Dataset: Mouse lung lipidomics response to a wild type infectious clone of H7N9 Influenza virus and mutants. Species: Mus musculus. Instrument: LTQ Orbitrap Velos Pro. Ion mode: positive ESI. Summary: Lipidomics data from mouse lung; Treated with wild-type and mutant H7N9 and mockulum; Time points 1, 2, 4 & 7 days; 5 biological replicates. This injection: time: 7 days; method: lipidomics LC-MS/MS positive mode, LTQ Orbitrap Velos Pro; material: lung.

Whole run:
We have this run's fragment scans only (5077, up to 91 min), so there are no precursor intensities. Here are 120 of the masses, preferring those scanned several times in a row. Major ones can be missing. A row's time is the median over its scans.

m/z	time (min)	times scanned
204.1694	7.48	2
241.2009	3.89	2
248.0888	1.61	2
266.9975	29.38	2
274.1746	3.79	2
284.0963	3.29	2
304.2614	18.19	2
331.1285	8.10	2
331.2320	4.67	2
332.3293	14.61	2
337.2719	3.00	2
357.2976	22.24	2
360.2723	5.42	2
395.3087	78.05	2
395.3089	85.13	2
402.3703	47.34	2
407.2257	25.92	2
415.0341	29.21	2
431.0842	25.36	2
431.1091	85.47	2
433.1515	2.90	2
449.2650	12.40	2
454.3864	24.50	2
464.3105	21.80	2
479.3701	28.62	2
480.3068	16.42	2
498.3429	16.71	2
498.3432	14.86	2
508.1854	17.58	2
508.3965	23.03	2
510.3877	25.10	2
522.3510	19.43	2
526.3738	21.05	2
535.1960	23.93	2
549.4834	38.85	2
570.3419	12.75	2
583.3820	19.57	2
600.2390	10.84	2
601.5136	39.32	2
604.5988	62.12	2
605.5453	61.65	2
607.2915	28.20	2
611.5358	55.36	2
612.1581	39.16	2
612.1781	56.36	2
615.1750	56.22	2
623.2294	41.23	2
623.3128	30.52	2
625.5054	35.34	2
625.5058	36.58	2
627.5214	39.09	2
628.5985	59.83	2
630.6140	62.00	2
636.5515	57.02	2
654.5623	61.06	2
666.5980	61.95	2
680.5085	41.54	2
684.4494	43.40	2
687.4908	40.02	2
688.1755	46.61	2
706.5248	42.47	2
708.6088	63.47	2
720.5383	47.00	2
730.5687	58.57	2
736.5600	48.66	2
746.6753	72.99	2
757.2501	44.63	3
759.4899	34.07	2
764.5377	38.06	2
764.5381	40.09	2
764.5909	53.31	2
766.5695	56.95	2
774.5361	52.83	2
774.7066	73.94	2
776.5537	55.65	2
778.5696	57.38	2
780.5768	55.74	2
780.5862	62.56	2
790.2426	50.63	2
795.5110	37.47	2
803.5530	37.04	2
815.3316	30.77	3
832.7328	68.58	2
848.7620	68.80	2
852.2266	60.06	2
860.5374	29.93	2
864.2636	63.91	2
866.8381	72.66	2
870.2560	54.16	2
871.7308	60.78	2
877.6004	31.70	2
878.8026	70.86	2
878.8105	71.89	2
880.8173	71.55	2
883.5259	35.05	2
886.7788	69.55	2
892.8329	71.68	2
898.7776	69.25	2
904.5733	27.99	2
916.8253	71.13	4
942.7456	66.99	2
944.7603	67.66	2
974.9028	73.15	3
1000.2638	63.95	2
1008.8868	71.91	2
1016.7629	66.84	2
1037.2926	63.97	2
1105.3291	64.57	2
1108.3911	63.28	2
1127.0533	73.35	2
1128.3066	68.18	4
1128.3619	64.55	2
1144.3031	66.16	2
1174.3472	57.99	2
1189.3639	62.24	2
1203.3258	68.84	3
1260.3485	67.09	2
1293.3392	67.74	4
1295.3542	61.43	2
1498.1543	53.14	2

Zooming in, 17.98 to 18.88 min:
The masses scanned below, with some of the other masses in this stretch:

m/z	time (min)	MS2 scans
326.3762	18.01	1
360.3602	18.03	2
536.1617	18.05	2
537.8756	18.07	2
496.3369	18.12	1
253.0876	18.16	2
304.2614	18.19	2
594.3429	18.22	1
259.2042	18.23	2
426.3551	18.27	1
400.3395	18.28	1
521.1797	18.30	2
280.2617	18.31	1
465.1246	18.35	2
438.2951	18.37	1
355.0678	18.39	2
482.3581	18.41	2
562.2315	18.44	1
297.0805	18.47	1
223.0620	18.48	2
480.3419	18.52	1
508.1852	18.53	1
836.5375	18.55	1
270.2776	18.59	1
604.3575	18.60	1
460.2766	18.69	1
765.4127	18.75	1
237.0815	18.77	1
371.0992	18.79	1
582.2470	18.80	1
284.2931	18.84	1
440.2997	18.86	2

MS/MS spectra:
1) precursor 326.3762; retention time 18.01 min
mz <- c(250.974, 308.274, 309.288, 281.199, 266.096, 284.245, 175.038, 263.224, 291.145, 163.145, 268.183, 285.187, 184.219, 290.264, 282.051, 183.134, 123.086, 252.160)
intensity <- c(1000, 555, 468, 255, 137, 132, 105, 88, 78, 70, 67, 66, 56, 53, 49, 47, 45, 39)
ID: Ion formula probably C22H48N+.

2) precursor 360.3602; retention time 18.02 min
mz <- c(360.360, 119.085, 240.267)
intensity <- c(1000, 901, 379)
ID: Ion formula C25H46N+; adduct and structure open.
Assigned peaks:
- 360.360 C25H46N+ precursor
- 240.267 C16H34N+
- 119.085 C9H11+

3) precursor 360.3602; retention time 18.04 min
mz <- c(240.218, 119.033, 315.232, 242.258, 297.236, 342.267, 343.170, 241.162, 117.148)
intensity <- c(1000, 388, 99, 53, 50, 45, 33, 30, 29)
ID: Ion formula C25H46N+; adduct and structure open. This scan alone may not settle the call. Some main peaks are unassigned, so the spectrum may be mixed.

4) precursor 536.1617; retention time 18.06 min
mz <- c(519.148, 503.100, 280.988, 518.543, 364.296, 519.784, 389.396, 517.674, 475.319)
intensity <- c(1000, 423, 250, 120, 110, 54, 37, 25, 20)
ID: Reads as siloxane background ion. This scan alone may not settle the call.

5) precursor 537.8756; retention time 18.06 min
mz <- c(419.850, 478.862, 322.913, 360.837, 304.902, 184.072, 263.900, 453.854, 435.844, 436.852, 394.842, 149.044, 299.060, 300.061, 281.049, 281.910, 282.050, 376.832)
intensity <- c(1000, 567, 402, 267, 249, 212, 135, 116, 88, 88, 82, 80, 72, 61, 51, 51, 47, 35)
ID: Reads as inorganic or metal-containing ion.

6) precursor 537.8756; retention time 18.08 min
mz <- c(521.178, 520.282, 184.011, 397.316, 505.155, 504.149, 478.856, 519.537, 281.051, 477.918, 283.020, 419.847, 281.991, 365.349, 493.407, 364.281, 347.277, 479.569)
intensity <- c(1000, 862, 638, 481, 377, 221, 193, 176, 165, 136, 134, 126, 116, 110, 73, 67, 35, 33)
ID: Reads as inorganic or metal-containing ion. This scan alone may not settle the call.

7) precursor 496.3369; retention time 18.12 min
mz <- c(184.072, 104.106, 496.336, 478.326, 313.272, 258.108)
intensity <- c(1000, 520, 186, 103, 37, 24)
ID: Fragments are those of a lysophosphatidylcholine. Mass fits LPC 16:0, C24H50NO7P, as [M+H]+.
Assigned peaks:
- 496.336 C24H51NO7P+ precursor
- 478.326 C24H49NO6P+ (H2O lost)
- 184.072 C5H15NO4P+
- 104.106 C5H14NO+

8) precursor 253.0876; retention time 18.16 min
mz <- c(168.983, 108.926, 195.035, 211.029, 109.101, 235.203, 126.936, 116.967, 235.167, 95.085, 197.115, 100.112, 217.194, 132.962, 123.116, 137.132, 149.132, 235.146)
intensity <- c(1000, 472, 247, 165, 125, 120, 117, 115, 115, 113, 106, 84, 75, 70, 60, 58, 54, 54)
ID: Fragments with one fitting formula: 149.132 C11H17+, 123.116 C9H15+, 109.101 C8H13+, 95.085 C7H11+. No formula scored well. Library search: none.

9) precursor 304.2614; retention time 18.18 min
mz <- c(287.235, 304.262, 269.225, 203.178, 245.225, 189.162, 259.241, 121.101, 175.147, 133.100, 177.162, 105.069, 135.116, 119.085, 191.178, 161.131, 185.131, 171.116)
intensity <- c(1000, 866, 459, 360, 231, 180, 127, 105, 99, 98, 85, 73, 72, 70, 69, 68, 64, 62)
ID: Ion formula C20H34NO+; adduct and structure open. Likely class: Fatty Acyls.
Assigned peaks:
- 304.262 C20H34NO+ precursor
- 287.235 C20H31O+ (NH3 lost)
- 269.225 C20H29+ (H2O + NH3 lost)
- 259.241 C19H31+ (CH3NO lost)
- 245.225 C18H29+ (C2H5NO lost)
- 203.178 C15H23+
- 191.178 C14H23+
- 189.162 C14H21+
- 177.162 C13H21+
- 175.147 C13H19+
- 161.131 C12H17+
- 135.116 C10H15+
- 133.100 C10H13+
- 121.101 C9H13+
- 119.085 C9H11+
- 105.069 C8H9+

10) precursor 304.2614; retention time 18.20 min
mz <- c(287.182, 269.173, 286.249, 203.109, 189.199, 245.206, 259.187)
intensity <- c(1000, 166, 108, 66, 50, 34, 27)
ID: Ion formula C20H34NO+; adduct and structure open. This scan alone may not settle the call. Some main peaks are unassigned, so the spectrum may be mixed.

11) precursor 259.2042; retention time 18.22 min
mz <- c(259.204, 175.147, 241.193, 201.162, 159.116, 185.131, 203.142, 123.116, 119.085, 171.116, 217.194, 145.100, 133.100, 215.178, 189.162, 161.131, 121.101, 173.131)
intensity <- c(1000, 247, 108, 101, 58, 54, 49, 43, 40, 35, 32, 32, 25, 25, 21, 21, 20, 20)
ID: Ion formula C18H27O+; adduct and structure open.
Assigned peaks:
- 259.204 C18H27O+ precursor
- 241.193 C18H25+ (H2O lost)
- 217.194 C16H25+ (C2H2O lost)
- 215.178 C16H23+ (C2H4O lost)
- 203.142 C14H19O+ (C4H8 lost)
- 201.162 C15H21+ (C3H6O lost)
- 189.162 C14H21+ (C4H6O lost)
- 185.131 C14H17+ (C4H10O lost)
- 175.147 C13H19+ (C5H8O lost)
- 173.131 C13H17+ (C5H10O lost)
- 171.116 C13H15+ (C5H12O lost)
- 161.131 C12H17+ (C6H10O lost)
- 159.116 C12H15+
- 145.100 C11H13+
- 133.100 C10H13+
- 123.116 C9H15+
- 121.101 C9H13+
- 119.085 C9H11+

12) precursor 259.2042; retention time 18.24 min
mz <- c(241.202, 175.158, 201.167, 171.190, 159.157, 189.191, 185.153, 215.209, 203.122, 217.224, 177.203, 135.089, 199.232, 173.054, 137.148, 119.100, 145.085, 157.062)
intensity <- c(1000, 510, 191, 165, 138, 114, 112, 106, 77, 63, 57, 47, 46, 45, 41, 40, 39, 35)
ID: Ion formula C18H27O+; adduct and structure open. This scan alone may not settle the call. Some main peaks are unassigned, so the spectrum may be mixed.

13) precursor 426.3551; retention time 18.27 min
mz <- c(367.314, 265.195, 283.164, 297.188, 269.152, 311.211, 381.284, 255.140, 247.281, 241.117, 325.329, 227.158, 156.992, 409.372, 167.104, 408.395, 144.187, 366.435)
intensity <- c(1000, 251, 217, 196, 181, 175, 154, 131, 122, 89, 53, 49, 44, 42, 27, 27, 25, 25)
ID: Ion formula probably C25H48NO4+. This scan alone may not settle the call. Some main peaks are unassigned, so the spectrum may be mixed.

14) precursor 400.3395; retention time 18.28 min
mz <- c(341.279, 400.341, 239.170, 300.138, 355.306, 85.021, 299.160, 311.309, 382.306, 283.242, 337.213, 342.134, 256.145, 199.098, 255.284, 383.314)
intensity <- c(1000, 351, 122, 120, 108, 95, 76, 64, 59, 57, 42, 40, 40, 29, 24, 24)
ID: Ion formula C23H46NO4+; adduct and structure open. This scan alone may not settle the call. Some main peaks are unassigned, so the spectrum may be mixed.

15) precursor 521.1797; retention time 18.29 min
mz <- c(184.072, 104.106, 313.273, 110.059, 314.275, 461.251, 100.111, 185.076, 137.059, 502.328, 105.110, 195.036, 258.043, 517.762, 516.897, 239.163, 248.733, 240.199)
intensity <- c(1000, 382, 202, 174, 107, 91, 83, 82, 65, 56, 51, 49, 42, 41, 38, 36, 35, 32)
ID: Fragments with one fitting formula: 110.059 C6H8NO+, 104.106 C5H14NO+, 100.111 C6H14N+. Commonly read as 104.106 (choline), though other structures fit. No formula scored well. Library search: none.

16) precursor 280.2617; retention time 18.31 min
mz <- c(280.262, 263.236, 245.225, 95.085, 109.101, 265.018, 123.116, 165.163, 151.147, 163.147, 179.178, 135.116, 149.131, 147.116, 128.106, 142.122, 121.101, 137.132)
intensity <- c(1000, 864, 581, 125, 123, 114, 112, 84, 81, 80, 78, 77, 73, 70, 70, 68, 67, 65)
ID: Ion formula C18H34NO+; adduct and structure open. Likely class: Fatty Acyls.
Assigned peaks:
- 280.262 C18H34NO+ precursor
- 263.236 C18H31O+ (NH3 lost)
- 245.225 C18H29+ (H2O + NH3 lost)
- 179.178 C13H23+
- 165.163 C12H21+
- 163.147 C12H19+
- 151.147 C11H19+
- 149.131 C11H17+
- 147.116 C11H15+
- 142.122 C8H16NO+
- 137.132 C10H17+
- 135.116 C10H15+
- 128.106 C7H14NO+
- 123.116 C9H15+
- 121.101 C9H13+
- 109.101 C8H13+
- 95.085 C7H11+

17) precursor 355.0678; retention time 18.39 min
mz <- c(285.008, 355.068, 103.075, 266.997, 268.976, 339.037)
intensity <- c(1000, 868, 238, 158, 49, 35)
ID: Reads as siloxane background ion.

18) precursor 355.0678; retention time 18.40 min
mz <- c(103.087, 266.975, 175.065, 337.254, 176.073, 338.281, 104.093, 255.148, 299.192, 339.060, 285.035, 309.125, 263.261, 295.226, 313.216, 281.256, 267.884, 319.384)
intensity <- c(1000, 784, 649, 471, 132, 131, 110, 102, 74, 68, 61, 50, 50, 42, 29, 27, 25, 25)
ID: Reads as siloxane background ion. This scan alone may not settle the call.

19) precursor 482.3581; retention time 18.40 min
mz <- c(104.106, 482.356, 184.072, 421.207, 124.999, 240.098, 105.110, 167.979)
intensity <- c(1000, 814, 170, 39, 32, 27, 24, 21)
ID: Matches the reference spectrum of LPC O-16:0: C24H52NO6P, ion [M+H]+. Could also be PC O-16:0.
Assigned peaks:
- 482.356 C24H53NO6P+ precursor
- 240.098 C8H19NO5P+
- 184.072 C5H15NO4P+
- 124.999 C2H6O4P+
- 104.106 C5H14NO+

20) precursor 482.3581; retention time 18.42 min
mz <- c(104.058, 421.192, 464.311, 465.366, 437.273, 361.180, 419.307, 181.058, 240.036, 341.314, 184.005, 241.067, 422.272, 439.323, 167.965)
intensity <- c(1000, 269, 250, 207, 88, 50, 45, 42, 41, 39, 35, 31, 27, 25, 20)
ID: Ion formula C24H53NO6P+; adduct and structure open. This scan alone may not settle the call. Some main peaks are unassigned, so the spectrum may be mixed.

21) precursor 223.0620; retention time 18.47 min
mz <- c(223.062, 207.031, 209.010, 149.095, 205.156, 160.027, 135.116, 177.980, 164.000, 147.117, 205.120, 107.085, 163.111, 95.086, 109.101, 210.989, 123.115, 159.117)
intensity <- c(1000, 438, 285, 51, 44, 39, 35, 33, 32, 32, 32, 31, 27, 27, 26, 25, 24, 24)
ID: Fragments with one fitting formula: 107.085 C8H11+, 95.086 C7H11+. No formula scored well. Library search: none.

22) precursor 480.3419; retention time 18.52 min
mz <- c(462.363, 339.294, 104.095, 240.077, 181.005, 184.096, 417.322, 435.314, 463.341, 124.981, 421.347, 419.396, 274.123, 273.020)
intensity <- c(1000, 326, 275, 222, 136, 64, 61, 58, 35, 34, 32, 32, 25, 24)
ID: Ion formula C24H51NO6P+; adduct and structure open. This scan alone may not settle the call.

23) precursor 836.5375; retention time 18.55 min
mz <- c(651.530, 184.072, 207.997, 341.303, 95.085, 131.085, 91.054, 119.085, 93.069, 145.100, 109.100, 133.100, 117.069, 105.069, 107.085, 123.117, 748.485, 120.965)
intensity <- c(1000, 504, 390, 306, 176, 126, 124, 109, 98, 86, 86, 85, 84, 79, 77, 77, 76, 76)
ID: PS 40:6, C46H78NO10P, [M+H]+; phosphatidylserine by its class-specific fragments.
Assigned peaks:
- 748.485 C42H71NO8P+ (C4H8O2 lost)
- 341.303 C21H41O3+
- 145.100 C11H13+
- 133.100 C10H13+
- 131.085 C10H11+
- 123.117 C9H15+
- 119.085 C9H11+
- 117.069 C9H9+
- 109.100 C8H13+
- 107.085 C8H11+
- 105.069 C8H9+
- 95.085 C7H11+
- 93.069 C7H9+
- 91.054 C7H7+

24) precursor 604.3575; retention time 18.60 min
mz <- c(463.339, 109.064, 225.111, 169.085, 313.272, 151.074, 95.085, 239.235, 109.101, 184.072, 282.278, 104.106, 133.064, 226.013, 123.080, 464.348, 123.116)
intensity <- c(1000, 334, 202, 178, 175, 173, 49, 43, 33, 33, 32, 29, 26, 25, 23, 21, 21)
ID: Ion formula probably C30H55NO9P+.
Assigned peaks:
- 463.339 C28H47O5+
- 313.272 C19H37O3+
- 239.235 C16H31O+
- 225.111 C12H17O4+
- 169.085 C9H13O3+
- 151.074 C9H11O2+
- 109.064 C7H9O+
- 95.085 C7H11+

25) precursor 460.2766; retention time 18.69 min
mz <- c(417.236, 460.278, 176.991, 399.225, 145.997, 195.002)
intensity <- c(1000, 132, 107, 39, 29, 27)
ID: A weak lead: LPE O-16:1, C21H44NO6P, [M+Na]+.
Assigned peaks:
- 460.278 C21H44NNaO6P+ precursor
- 417.236 C19H39NaO6P+ (C2H5N lost)
- 176.991 C3H7NaO5P+

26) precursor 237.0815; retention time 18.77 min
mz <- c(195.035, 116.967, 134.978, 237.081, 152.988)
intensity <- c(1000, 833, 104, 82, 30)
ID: Reads as inorganic or metal-containing ion.

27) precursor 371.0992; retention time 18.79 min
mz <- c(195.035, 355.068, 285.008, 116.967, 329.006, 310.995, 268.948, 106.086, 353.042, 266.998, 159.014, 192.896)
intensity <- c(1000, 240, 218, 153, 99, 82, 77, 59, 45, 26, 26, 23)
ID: Reads as siloxane background ion. This scan alone may not settle the call.

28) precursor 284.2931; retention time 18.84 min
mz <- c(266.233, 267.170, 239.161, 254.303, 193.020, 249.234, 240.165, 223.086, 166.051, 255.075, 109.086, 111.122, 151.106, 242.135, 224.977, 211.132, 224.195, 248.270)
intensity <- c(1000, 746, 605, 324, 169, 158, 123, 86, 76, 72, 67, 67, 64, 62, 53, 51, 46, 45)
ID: Ion formula probably C18H38NO+. Some main peaks are unassigned, so the spectrum may be mixed.

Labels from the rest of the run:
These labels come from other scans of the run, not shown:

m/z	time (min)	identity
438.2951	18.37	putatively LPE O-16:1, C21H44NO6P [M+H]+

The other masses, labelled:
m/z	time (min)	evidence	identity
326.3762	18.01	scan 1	tentatively C22H48N+
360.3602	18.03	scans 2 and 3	C25H46N+
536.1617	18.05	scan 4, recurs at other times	probably a siloxane background ion (perhaps background, or a peak's tail)
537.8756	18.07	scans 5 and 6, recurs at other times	probably an inorganic or metal-containing ion (perhaps background, or a peak's tail)
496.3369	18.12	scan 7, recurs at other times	LPC 16:0, C24H50NO7P [M+H]+ (perhaps background, or a peak's tail)
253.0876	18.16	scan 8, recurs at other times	unassigned (perhaps background, or a peak's tail)
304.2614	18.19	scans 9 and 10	C20H34NO+
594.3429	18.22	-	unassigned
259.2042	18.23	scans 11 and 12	C18H27O+
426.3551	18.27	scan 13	tentatively C25H48NO4+ (the spectrum may be mixed)
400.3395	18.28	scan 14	probably C23H46NO4+ (the spectrum may be mixed)
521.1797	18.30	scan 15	unassigned
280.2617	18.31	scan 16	C18H34NO+
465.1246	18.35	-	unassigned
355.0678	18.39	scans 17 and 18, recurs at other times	probably a siloxane background ion (perhaps background, or a peak's tail)
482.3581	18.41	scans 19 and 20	putatively LPC O-16:0 or an isomer, C24H52NO6P [M+H]+
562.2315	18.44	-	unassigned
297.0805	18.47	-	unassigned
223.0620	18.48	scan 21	unassigned
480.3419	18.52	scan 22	probably C24H51NO6P+
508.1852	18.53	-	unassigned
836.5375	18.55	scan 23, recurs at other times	PS 40:6, C46H78NO10P [M+H]+ (perhaps background, or a peak's tail)
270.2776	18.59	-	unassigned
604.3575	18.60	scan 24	tentatively C30H55NO9P+
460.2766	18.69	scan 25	tentatively LPE O-16:1, C21H44NO6P [M+Na]+
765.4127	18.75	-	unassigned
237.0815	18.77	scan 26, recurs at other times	probably an inorganic or metal-containing ion (perhaps background, or a peak's tail)
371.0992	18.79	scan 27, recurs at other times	probably a siloxane background ion (perhaps background, or a peak's tail)
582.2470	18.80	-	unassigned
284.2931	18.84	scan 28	tentatively C18H38NO+ (the spectrum may be mixed)
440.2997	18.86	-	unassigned